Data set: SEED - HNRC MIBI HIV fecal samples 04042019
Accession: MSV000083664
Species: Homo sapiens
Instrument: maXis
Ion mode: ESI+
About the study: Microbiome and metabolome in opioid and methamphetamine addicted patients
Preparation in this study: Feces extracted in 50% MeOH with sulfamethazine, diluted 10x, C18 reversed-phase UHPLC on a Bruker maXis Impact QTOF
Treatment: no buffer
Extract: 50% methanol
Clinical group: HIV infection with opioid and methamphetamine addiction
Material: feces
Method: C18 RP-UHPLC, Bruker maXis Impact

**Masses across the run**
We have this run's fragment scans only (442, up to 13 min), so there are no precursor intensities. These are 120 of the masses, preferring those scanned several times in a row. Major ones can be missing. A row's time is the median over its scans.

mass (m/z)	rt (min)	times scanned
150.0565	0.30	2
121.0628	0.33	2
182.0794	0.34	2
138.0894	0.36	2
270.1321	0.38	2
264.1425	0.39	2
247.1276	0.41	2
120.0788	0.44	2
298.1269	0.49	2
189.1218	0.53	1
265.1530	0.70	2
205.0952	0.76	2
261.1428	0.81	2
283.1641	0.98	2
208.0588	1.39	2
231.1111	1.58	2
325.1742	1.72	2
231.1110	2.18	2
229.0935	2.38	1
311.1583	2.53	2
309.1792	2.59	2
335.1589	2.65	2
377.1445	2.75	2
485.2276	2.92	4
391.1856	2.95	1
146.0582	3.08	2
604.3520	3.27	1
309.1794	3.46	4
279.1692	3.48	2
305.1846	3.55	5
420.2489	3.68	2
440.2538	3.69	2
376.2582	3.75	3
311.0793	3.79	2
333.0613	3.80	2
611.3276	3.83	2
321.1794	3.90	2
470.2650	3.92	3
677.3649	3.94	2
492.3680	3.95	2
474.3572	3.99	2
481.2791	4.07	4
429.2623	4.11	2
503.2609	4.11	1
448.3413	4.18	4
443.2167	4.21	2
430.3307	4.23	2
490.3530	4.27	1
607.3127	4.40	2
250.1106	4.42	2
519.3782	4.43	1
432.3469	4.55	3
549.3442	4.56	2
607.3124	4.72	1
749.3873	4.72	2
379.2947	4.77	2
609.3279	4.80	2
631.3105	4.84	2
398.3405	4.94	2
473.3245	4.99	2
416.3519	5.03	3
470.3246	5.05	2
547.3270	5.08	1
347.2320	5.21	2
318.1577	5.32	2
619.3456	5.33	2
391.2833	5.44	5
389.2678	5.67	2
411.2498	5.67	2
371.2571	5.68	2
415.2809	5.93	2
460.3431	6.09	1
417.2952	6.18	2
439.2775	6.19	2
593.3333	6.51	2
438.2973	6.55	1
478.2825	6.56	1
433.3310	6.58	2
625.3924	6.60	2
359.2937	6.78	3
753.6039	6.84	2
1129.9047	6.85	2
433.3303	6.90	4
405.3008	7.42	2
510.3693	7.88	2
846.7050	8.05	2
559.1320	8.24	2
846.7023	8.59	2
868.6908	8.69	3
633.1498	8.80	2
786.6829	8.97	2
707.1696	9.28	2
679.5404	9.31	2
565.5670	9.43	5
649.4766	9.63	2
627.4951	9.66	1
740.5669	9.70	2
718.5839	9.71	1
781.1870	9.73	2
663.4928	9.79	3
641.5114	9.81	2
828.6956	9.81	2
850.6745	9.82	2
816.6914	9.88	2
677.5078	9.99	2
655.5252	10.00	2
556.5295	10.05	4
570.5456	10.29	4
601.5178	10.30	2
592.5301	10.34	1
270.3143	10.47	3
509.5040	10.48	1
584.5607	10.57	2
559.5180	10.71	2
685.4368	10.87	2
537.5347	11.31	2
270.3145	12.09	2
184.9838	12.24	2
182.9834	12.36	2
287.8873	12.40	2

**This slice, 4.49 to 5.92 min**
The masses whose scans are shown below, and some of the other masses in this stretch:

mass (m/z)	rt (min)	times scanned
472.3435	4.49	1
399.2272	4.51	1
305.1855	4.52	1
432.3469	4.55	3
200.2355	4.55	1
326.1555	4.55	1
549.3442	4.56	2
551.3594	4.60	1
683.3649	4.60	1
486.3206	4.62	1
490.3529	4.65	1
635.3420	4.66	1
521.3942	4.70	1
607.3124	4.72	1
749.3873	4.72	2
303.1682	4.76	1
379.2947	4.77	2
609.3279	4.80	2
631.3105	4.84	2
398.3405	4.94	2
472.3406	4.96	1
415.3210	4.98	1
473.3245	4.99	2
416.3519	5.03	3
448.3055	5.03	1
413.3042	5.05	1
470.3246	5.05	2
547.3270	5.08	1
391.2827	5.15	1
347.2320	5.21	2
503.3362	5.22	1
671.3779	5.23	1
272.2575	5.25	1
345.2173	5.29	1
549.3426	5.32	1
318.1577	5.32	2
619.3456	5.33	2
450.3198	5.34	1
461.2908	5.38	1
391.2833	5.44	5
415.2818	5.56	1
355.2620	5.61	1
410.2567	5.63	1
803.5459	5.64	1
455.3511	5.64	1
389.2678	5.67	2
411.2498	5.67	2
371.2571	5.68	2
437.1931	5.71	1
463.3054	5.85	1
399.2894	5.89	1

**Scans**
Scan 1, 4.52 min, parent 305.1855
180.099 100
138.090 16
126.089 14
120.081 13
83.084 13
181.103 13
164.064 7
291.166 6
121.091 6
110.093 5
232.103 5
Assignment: Tentative formulas, best first: C17H25N2O3+, score 0.67. Top candidate: [M+H]+ of C17H24N2O3. If C17H25N2O3+: fragments: 291.166 C16H23N2O3+, 180.099 C10H14NO2+, 138.090 C8H12NO+, 126.089 C7H12NO+, 120.081 C8H10N+, 83.084 C6H11+. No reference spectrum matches.

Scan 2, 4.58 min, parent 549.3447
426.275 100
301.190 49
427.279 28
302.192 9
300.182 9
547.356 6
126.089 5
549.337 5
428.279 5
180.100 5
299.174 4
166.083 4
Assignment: Likely formula C32H44N4O4 ([M+H]+, ion C32H45N4O4+). Estimated probability 0.91. Class: Tetrapyrroles and derivatives.
Assigned peaks:
  549.337 C32H45N4O4+ precursor
  180.100 C10H14NO2+
  126.089 C7H12NO+

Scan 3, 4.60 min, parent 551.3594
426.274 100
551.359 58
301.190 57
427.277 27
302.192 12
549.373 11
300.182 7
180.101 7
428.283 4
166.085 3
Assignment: Ion formula probably C32H47N4O4+. Estimated probability 0.50.
Assigned peaks:
  551.359 C32H47N4O4+ precursor
  180.101 C10H14NO2+

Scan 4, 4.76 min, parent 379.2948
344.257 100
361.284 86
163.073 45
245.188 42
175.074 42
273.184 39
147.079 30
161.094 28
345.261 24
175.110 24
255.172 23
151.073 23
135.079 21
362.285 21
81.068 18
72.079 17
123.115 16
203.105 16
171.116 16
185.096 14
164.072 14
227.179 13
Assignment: Ion formula probably C22H39N2O3+. Estimated probability 0.54.
Assigned peaks:
  361.284 C22H37N2O2+ (loss of H2O)
  344.257 C22H34NO2+ (loss of H2O + NH3)
  245.188 C17H25O+ (loss of C5H14N2O2)
  203.105 C13H15O2+
  185.096 C13H13O+
  175.110 C12H15O+
  175.074 C11H11O2+
  171.116 C13H15+
  163.073 C10H11O2+
  161.094 C11H13O+
  151.073 C9H11O2+
  147.079 C10H11O+
  135.079 C9H11O+
  123.115 C9H15+
  81.068 C6H9+
  72.079 C4H10N+

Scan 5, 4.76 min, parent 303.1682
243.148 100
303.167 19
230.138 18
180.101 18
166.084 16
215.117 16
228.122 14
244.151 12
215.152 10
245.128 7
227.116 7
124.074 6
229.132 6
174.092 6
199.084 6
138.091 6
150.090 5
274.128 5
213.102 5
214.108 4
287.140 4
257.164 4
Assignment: Composition C17H23N2O3+; not identified further. Estimated probability 0.99. Class: Tetrapyrroles and derivatives.
Assigned peaks:
  303.167 C17H23N2O3+ precursor
  245.128 C14H17N2O2+ (loss of C3H6O)
  243.148 C15H19N2O+ (loss of C2H4O2)
  229.132 C14H17N2O+ (loss of C3H6O2)
  227.116 C14H15N2O+ (loss of C3H8O2)
  215.152 C14H19N2+ (loss of C3H4O3)
  215.117 C13H15N2O+ (loss of C4H8O2)
  213.102 C13H13N2O+ (loss of C4H10O2)
  199.084 C12H11N2O+ (loss of C5H12O2)
  180.101 C10H14NO2+ (loss of C7H9NO)
  166.084 C9H12NO2+ (loss of C8H11NO)
  150.090 C9H12NO+ (loss of C8H11NO2)
  138.091 C8H12NO+ (loss of C9H11NO2)
  124.074 C7H10NO+ (loss of C10H13NO2)

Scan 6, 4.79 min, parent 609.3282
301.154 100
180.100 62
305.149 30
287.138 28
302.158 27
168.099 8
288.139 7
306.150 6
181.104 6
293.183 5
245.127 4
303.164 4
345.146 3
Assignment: Likely formula C33H44N4O7 ([M+H]+, ion C33H45N4O7+). Estimated probability 0.97. Class: Tetrapyrroles and derivatives.
Assigned peaks:
  293.183 C16H25N2O3+
  245.127 C14H17N2O2+
  180.100 C10H14NO2+
  168.099 C9H14NO2+

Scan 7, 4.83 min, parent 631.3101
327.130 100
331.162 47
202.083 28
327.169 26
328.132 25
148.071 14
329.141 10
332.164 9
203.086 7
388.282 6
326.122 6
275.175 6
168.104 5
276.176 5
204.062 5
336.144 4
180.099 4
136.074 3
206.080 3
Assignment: Comes out with scan 6, and together they fit one molecule, C33H44N4O7, as [M+H]+ there and [M+Na]+ here. So this ion is probably C33H44N4NaO7+.
Assigned peaks:
  276.176 C13H26NO5+

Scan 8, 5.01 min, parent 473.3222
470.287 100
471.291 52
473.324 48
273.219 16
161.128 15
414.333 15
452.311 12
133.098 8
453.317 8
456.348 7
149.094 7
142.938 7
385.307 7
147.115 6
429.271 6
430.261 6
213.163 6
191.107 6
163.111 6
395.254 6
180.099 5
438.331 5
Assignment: Composition C27H46NaO5+; not identified further. Another ion of the same compound would help confirm this. Some main peaks are unassigned, so the spectrum may be mixed.

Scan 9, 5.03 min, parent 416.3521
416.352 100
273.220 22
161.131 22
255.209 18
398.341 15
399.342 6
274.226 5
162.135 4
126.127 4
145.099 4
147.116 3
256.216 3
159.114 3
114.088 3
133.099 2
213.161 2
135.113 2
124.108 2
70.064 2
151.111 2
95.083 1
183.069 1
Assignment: [M+H]+ of C27H45NO2. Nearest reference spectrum Tomatidine, CC1CCC2(NC1)OC1CC3C4CCC5CC(O)CCC5(C)C4CCC3(C)C1C2C; the fit is partial, so an isomer is as likely.
Assigned peaks:
  416.352 C27H46NO2+ precursor
  398.341 C27H44NO+ (loss of H2O)
  273.220 C19H29O+ (loss of C8H17NO)
  255.209 C19H27+ (loss of C8H19NO2)
  161.131 C12H17+
  159.114 C12H15+
  147.116 C11H15+
  145.099 C11H13+
  126.127 C8H16N+
  70.064 C4H8N+

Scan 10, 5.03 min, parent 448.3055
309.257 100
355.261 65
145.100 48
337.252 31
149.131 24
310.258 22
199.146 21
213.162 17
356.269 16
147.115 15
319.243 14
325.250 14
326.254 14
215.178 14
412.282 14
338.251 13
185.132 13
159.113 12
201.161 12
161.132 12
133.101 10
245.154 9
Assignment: Likely formula C26H41NO5 ([M+H]+, ion C26H42NO5+). Estimated probability 0.93. Class: Steroids and steroid derivatives.
Assigned peaks:
  412.282 C26H38NO3+ (loss of 2 H2O)
  355.261 C24H35O2+ (loss of C2H7NO3)
  337.252 C24H33O+
  325.250 C23H33O+ (loss of C3H9NO4)
  319.243 C17H35O5+ (loss of C9H7N)
  309.257 C23H33+ (loss of C3H9NO5)
  215.178 C16H23+
  213.162 C16H21+
  201.161 C15H21+
  199.146 C15H19+
  185.132 C14H17+
  161.132 C12H17+
  149.131 C11H17+
  147.115 C11H15+
  145.100 C11H13+
  133.101 C10H13+
Chance of each structure for C26H41NO5 [M+H]+:
  CC(CCC(=O)NCC(=O)O)C1CCC2C3CCC4CC(O)CCC4(C)C3CC(=O)C12C (in silico) 12%
  not listed 88%

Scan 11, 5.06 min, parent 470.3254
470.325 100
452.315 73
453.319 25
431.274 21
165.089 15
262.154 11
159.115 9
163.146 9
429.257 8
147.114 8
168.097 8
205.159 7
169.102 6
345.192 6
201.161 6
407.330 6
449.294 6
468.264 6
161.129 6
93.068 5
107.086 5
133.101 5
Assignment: Ion formula probably C29H44NO4+. A better scan would help confirm this. Estimated probability 0.79.
Assigned peaks:
  470.325 C29H44NO4+ precursor
  452.315 C29H42NO3+ (loss of H2O)
  201.161 C15H21+
  165.089 C10H13O2+
  163.146 C12H19+
  159.115 C12H15+
  147.114 C11H15+
  133.101 C10H13+
  107.086 C8H11+
  93.068 C7H9+

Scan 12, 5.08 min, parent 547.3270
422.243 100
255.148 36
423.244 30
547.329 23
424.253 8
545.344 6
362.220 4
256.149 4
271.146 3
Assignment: Likely formula C32H42N4O4 ([M+H]+, ion C32H43N4O4+). Estimated probability 0.80. Class: Tetrapyrroles and derivatives.
Assigned peaks:
  424.253 C25H34N3O3+ (loss of C7H9NO)
  362.220 C23H28N3O+ (loss of C9H15NO3)
  255.148 C16H19N2O+

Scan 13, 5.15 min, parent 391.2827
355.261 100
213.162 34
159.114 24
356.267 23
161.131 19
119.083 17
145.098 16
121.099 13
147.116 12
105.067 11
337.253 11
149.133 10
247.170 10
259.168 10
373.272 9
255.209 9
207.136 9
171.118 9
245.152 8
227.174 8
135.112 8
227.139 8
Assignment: Composition C24H39O4+; not identified further. Estimated probability 1.00. Class: Steroids and steroid derivatives.
Assigned peaks:
  373.272 C24H37O3+ (loss of H2O)
  355.261 C24H35O2+ (loss of 2 H2O)
  259.168 C17H23O2+ (loss of C7H16O2)
  255.209 C19H27+ (loss of C5H12O4)
  245.152 C16H21O2+ (loss of C8H18O2)
  213.162 C16H21+ (loss of C8H18O4)
  207.136 C13H19O2+ (loss of C11H20O2)
  161.131 C12H17+
  159.114 C12H15+
  147.116 C11H15+
  145.098 C11H13+
  121.099 C9H13+
  119.083 C9H11+
  105.067 C8H9+

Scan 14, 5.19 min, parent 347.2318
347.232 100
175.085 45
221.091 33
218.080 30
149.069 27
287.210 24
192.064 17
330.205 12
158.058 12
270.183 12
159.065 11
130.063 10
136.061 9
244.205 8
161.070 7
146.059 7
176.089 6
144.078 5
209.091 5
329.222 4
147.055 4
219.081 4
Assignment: Likely formula C20H30N2O3 ([M+H]+, ion C20H31N2O3+). Estimated probability 0.89.
Assigned peaks:
  347.232 C20H31N2O3+ precursor
  330.205 C20H28NO3+ (loss of NH3)
  329.222 C20H29N2O2+ (loss of H2O)
  287.210 C18H27N2O+ (loss of C2H4O2)
  270.183 C18H24NO+ (loss of C2H7NO2)
  244.205 C17H26N+ (loss of C3H5NO3)
  221.091 C11H13N2O3+ (loss of C9H18)
  218.080 C12H12NO3+ (loss of C8H19N)
  209.091 C10H13N2O3+ (loss of C10H18)
  192.064 C10H10NO3+ (loss of C10H21N)
  175.085 C10H11N2O+ (loss of C10H20O2)
  161.070 C9H9N2O+ (loss of C11H22O2)
  158.058 C10H8NO+ (loss of C10H23NO2)
  149.069 C8H9N2O+ (loss of C12H22O2)
  147.055 C8H7N2O+
  146.059 C9H8NO+
  144.078 C10H10N+
  130.063 C9H8N+

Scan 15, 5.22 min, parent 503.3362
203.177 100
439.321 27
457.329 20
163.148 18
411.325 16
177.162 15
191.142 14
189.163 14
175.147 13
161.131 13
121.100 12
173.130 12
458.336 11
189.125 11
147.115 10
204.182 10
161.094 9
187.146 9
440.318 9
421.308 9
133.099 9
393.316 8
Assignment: Likely Medicagenic acid, CC1(C)CCC2(C(=O)O)CCC3(C)C(=CCC4C5(C)CC(O)C(O)C(C)(C(=O)O)C5CCC43C)C2C1 or a close isomer (C30H46O6, [M+H]+). Estimated probability 0.82. Class: Prenol lipids.
Assigned peaks:
  457.329 C29H45O4+ (loss of CH2O2)
  421.308 C29H41O2+
  411.325 C28H43O2+ (loss of C2H4O4)
  203.177 C15H23+
  191.142 C13H19O+
  189.163 C14H21+
  189.125 C13H17O+
  187.146 C14H19+
  177.162 C13H21+
  175.147 C13H19+
  173.130 C13H17+
  163.148 C12H19+
  161.131 C12H17+
  161.094 C11H13O+
  147.115 C11H15+
  133.099 C10H13+
  121.100 C9H13+
Chance of each structure for C30H46O6 [M+H]+:
  Medicagenic acid, CC1(C)CCC2(C(=O)O)CCC3(C)C(=CCC4C5(C)CC(O)C(O)C(C)(C(=O)O)C5CCC43C)C2C1 35%
  not listed 65%

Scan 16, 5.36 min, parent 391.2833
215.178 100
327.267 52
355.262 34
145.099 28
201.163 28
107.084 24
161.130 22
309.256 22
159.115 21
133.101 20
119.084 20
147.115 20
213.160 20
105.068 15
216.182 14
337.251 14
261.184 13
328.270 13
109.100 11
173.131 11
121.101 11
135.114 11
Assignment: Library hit: 12-Ketolithocholic acid; C24H38O4; [M+H]+; CC(CCC(=O)O)C1CCC2C3CCC4CC(O)CCC4(C)C3CC(=O)C12C. Compound class: Lipids and lipid-like molecules / Steroids and steroid derivatives.
Assigned peaks:
  355.262 C24H35O2+ (loss of 2 H2O)
  337.251 C24H33O+ (loss of 3 H2O)
  327.267 C23H35O+ (loss of CH2O2 + H2O)
  309.256 C23H33+
  261.184 C17H25O2+ (loss of C7H14O2)
  215.178 C16H23+ (loss of C8H16O4)
  213.160 C16H21+ (loss of C8H18O4)
  201.163 C15H21+ (loss of C9H18O4)
  173.131 C13H17+
  161.130 C12H17+
  159.115 C12H15+
  147.115 C11H15+
  145.099 C11H13+
  135.114 C10H15+
  133.101 C10H13+
  121.101 C9H13+
  119.084 C9H11+
  109.100 C8H13+
  107.084 C8H11+
  105.068 C8H9+

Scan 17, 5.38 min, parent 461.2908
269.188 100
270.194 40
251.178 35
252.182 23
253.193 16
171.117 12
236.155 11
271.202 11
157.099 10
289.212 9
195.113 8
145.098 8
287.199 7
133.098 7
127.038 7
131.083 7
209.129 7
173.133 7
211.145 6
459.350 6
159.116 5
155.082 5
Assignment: Likely formula C27H40O6 ([M+H]+, ion C27H41O6+). Estimated probability 0.71. Class: Steroids and steroid derivatives.
Assigned peaks:
  289.212 C19H29O2+ (loss of C8H12O4)
  287.199 C19H27O2+ (loss of C8H14O4)
  271.202 C19H27O+ (loss of C8H14O5)
  269.188 C19H25O+ (loss of C8H16O5)
  253.193 C19H25+
  251.178 C19H23+
  211.145 C16H19+
  209.129 C16H17+
  195.113 C15H15+
  171.117 C13H15+
  159.116 C12H15+
  157.099 C12H13+
  145.098 C11H13+
  133.098 C10H13+
  131.083 C10H11+
  127.038 C6H7O3+

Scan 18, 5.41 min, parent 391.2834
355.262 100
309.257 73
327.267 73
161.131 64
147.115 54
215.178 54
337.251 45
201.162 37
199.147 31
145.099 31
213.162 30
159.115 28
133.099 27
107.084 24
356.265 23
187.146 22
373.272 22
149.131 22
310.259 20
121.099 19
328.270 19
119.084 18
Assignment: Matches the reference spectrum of 12-Ketolithocholic acid. Formula C24H38O4, ion [M+H]+, structure CC(CCC(=O)O)C1CCC2C3CCC4CC(O)CCC4(C)C3CC(=O)C12C.
Assigned peaks:
  373.272 C24H37O3+ (loss of H2O)
  355.262 C24H35O2+ (loss of 2 H2O)
  337.251 C24H33O+ (loss of 3 H2O)
  327.267 C23H35O+ (loss of CH2O2 + H2O)
  309.257 C23H33+
  215.178 C16H23+ (loss of C8H16O4)
  213.162 C16H21+ (loss of C8H18O4)
  201.162 C15H21+ (loss of C9H18O4)
  199.147 C15H19+ (loss of C9H20O4)
  187.146 C14H19+
  161.131 C12H17+
  159.115 C12H15+
  149.131 C11H17+
  147.115 C11H15+
  145.099 C11H13+
  133.099 C10H13+
  121.099 C9H13+
  119.084 C9H11+
  107.084 C8H11+

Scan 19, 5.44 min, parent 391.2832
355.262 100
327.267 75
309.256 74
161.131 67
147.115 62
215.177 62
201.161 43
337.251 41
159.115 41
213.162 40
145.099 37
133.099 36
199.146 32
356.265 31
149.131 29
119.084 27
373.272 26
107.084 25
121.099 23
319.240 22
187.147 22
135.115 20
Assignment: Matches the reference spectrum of 12-Ketolithocholic acid. Formula C24H38O4, ion [M+H]+, structure CC(CCC(=O)O)C1CCC2C3CCC4CC(O)CCC4(C)C3CC(=O)C12C. Stereochemistry is not determined.
Assigned peaks:
  373.272 C24H37O3+ (loss of H2O)
  355.262 C24H35O2+ (loss of 2 H2O)
  337.251 C24H33O+ (loss of 3 H2O)
  327.267 C23H35O+ (loss of CH2O2 + H2O)
  319.240 C24H31+
  309.256 C23H33+
  215.177 C16H23+ (loss of C8H16O4)
  213.162 C16H21+ (loss of C8H18O4)
  201.161 C15H21+ (loss of C9H18O4)
  199.146 C15H19+ (loss of C9H20O4)
  187.147 C14H19+
  161.131 C12H17+
  159.115 C12H15+
  149.131 C11H17+
  147.115 C11H15+
  145.099 C11H13+
  135.115 C10H15+
  133.099 C10H13+
  121.099 C9H13+
  119.084 C9H11+
  107.084 C8H11+

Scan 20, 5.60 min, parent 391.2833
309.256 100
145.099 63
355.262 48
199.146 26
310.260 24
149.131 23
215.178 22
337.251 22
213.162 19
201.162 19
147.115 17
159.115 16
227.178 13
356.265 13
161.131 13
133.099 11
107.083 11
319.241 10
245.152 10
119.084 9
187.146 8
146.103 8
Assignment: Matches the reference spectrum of 12-Ketolithocholic acid. Formula C24H38O4, ion [M+H]+, structure CC(CCC(=O)O)C1CCC2C3CCC4CC(O)CCC4(C)C3CC(=O)C12C. A positional isomer or stereoisomer could give the same spectrum.
Assigned peaks:
  355.262 C24H35O2+ (loss of 2 H2O)
  337.251 C24H33O+ (loss of 3 H2O)
  319.241 C24H31+
  309.256 C23H33+
  245.152 C16H21O2+ (loss of C8H18O2)
  227.178 C17H23+ (loss of C7H16O4)
  215.178 C16H23+ (loss of C8H16O4)
  213.162 C16H21+ (loss of C8H18O4)
  201.162 C15H21+ (loss of C9H18O4)
  199.146 C15H19+ (loss of C9H20O4)
  187.146 C14H19+
  161.131 C12H17+
  159.115 C12H15+
  149.131 C11H17+
  147.115 C11H15+
  145.099 C11H13+
  133.099 C10H13+
  119.084 C9H11+
  107.083 C8H11+

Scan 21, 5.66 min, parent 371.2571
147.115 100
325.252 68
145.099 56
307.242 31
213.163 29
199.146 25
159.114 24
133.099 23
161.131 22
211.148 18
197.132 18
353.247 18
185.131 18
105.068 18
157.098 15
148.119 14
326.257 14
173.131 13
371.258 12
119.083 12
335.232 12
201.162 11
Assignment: Composition C24H35O3+; not identified further. Estimated probability 1.00. Class: Steroids and steroid derivatives.
Assigned peaks:
  371.258 C24H35O3+ precursor
  353.247 C24H33O2+ (loss of H2O)
  335.232 C24H31O+ (loss of 2 H2O)
  325.252 C23H33O+ (loss of CH2O2)
  307.242 C23H31+ (loss of CH2O2 + H2O)
  213.163 C16H21+ (loss of C8H14O3)
  211.148 C16H19+ (loss of C8H16O3)
  201.162 C15H21+ (loss of C9H14O3)
  199.146 C15H19+ (loss of C9H16O3)
  197.132 C15H17+ (loss of C9H18O3)
  185.131 C14H17+ (loss of C10H18O3)
  173.131 C13H17+ (loss of C11H18O3)
  161.131 C12H17+
  159.114 C12H15+
  157.098 C12H13+
  147.115 C11H15+
  145.099 C11H13+
  133.099 C10H13+
  119.083 C9H11+
  105.068 C8H9+

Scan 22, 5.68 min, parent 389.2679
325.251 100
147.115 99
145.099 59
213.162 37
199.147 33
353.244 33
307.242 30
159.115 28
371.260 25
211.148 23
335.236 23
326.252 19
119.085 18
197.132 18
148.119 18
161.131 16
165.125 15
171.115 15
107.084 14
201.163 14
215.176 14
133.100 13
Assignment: Composition C24H37O4+; not identified further. Estimated probability 1.00. Class: Steroids and steroid derivatives.
Assigned peaks:
  353.244 C24H33O2+ (loss of 2 H2O)
  335.236 C24H31O+ (loss of 3 H2O)
  325.251 C23H33O+ (loss of CH2O2 + H2O)
  307.242 C23H31+
  215.176 C16H23+ (loss of C8H14O4)
  213.162 C16H21+ (loss of C8H16O4)
  201.163 C15H21+ (loss of C9H16O4)
  199.147 C15H19+ (loss of C9H18O4)
  197.132 C15H17+ (loss of C9H20O4)
  171.115 C13H15+
  165.125 C11H17O+
  161.131 C12H17+
  159.115 C12H15+
  147.115 C11H15+
  145.099 C11H13+
  133.100 C10H13+
  119.085 C9H11+
  107.084 C8H11+

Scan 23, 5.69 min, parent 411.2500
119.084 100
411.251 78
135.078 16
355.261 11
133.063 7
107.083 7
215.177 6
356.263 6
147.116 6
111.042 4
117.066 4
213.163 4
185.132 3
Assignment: Likely formula C24H36O4 ([M+Na]+, ion C24H36NaO4+). Estimated probability 0.96.
Assigned peaks:
  411.251 C24H36NaO4+ precursor
  215.177 C16H23+ (loss of C8H13NaO4)
  147.116 C11H15+
  119.084 C9H11+
Chance of each structure for C24H36O4 [M+Na]+:
  3,12-Diketocholanic acid, CC(CCC(=O)O)C1CCC2C3CCC4CC(=O)CCC4(C)C3CC(=O)C12C 45%
  7alpha-hydroxy-3-oxochol-4-en-24-oate, CC(CCC(=O)O)C1CCC2C3C(O)CC4=CC(=O)CCC4(C)C3CCC12C 23%
  3,6-Diketocholanic acid, CC(CCC(=O)O)C1CCC2C3CC(=O)C4CC(=O)CCC4(C)C3CCC12C 8%
  not listed 24%

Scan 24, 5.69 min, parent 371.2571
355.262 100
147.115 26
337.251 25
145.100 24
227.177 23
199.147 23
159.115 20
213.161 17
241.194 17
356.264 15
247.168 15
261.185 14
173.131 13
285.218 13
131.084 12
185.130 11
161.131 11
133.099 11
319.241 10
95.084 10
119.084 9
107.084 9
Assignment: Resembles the [M+H-2H2O]+ spectrum of 3a,4b,7a-trihydroxy-5b-cholanoic acid (CC(CCC(=O)O)C1CCC2C3C(O)CC4C(O)C(O)CCC4(C)C3CCC12C, m/z 373.2737); the precursor differs by -H2. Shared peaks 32, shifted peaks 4. That gives C24H35O3+. The formula is firmer than the structure.
Assigned peaks:
  247.168 C16H23O2+ (loss of C8H12O)
  241.194 C18H25+ (loss of C6H10O3)
  227.177 C17H23+ (loss of C7H12O3)
  213.161 C16H21+ (loss of C8H14O3)
  199.147 C15H19+ (loss of C9H16O3)
  185.130 C14H17+ (loss of C10H18O3)
  173.131 C13H17+ (loss of C11H18O3)
  161.131 C12H17+
  159.115 C12H15+
  147.115 C11H15+
  145.100 C11H13+
  133.099 C10H13+
  131.084 C10H11+
  119.084 C9H11+
  107.084 C8H11+
  95.084 C7H11+

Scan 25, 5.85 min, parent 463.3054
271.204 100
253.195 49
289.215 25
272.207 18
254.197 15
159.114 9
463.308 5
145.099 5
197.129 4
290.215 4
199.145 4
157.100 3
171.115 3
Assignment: Likely formula C27H42O6 ([M+H]+, ion C27H43O6+). Estimated probability 0.94.
Assigned peaks:
  289.215 C19H29O2+ (loss of C8H14O4)
  271.204 C19H27O+ (loss of C8H16O5)
  253.195 C19H25+
  197.129 C15H17+
  159.114 C12H15+
  145.099 C11H13+

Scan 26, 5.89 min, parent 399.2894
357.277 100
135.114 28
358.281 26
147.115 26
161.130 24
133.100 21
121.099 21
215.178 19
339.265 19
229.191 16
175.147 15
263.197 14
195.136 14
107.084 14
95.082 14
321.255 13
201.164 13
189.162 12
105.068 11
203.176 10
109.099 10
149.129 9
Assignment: Composition C26H39O3+; not identified further. Estimated probability 0.95. Class: Steroids and steroid derivatives.
Assigned peaks:
  357.277 C24H37O2+ (loss of C2H2O)
  339.265 C24H35O+ (loss of C2H4O2)
  321.255 C24H33+ (loss of C2H6O3)
  263.197 C17H27O2+ (loss of C9H12O)
  229.191 C17H25+ (loss of C9H14O3)
  215.178 C16H23+ (loss of C10H16O3)
  203.176 C15H23+ (loss of C11H16O3)
  201.164 C15H21+ (loss of C11H18O3)
  195.136 C12H19O2+
  189.162 C14H21+
  175.147 C13H19+
  161.130 C12H17+
  149.129 C11H17+
  147.115 C11H15+
  135.114 C10H15+
  133.100 C10H13+
  121.099 C9H13+
  109.099 C8H13+
  107.084 C8H11+
  105.068 C8H9+

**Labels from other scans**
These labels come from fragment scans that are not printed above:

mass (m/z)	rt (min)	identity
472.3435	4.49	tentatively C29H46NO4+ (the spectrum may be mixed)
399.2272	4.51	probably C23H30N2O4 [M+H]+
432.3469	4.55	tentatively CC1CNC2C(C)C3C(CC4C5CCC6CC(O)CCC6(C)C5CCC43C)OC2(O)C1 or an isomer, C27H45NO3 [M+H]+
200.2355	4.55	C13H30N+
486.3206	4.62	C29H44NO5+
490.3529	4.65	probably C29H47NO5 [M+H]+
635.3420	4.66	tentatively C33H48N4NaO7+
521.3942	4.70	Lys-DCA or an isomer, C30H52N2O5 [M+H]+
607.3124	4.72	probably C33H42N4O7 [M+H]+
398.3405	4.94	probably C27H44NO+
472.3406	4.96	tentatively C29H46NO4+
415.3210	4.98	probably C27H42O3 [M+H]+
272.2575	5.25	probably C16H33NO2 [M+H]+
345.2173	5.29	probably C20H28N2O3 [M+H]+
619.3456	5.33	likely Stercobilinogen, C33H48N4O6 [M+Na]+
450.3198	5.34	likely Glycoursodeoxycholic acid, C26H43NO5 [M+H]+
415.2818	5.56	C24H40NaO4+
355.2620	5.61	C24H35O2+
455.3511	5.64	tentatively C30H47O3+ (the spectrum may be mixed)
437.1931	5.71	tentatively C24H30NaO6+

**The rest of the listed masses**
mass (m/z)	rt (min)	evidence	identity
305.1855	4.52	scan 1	unlabelled
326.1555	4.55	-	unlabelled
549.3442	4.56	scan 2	probably C32H44N4O4 [M+H]+
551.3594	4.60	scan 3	tentatively C32H47N4O4+
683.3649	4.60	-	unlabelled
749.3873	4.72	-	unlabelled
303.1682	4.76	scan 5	C17H23N2O3+
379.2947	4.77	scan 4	tentatively C22H39N2O3+
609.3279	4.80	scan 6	probably C33H44N4O7 [M+H]+
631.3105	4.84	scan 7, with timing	probably [M+Na]+ of the molecule that gives 609.3279 (C33H44N4O7)
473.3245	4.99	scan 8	probably C27H46NaO5+ (the spectrum may be mixed)
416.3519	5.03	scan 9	tentatively Tomatidine or an isomer, C27H45NO2 [M+H]+
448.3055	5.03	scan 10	probably C26H41NO5 [M+H]+
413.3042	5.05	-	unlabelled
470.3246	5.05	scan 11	tentatively C29H44NO4+
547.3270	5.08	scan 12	probably C32H42N4O4 [M+H]+
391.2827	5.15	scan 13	C24H39O4+
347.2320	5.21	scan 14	probably C20H30N2O3 [M+H]+
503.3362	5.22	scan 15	likely Medicagenic acid or an isomer, C30H46O6 [M+H]+
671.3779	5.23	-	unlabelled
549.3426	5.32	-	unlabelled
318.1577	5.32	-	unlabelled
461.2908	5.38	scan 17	probably C27H40O6 [M+H]+
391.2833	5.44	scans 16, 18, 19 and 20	putatively 12-Ketolithocholic acid, C24H38O4 [M+H]+
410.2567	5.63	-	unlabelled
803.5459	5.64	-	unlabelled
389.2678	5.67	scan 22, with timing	probably [M+H]+ of the molecule that gives 411.2498 (C24H36O4)
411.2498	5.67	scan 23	probably C24H36O4 [M+Na]+
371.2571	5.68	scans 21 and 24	C24H35O3+
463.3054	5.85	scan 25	probably C27H42O6 [M+H]+
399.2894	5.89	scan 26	C26H39O3+

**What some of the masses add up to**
- At 4.80 min, 2 masses probably come from one molecule, C33H44N4O7: 609.3279 [M+H]+ and 631.3105 [M+Na]+.
- At 5.67 min, 2 masses probably come from one molecule, C24H36O4: 411.2498 [M+Na]+ and 389.2678 [M+H]+.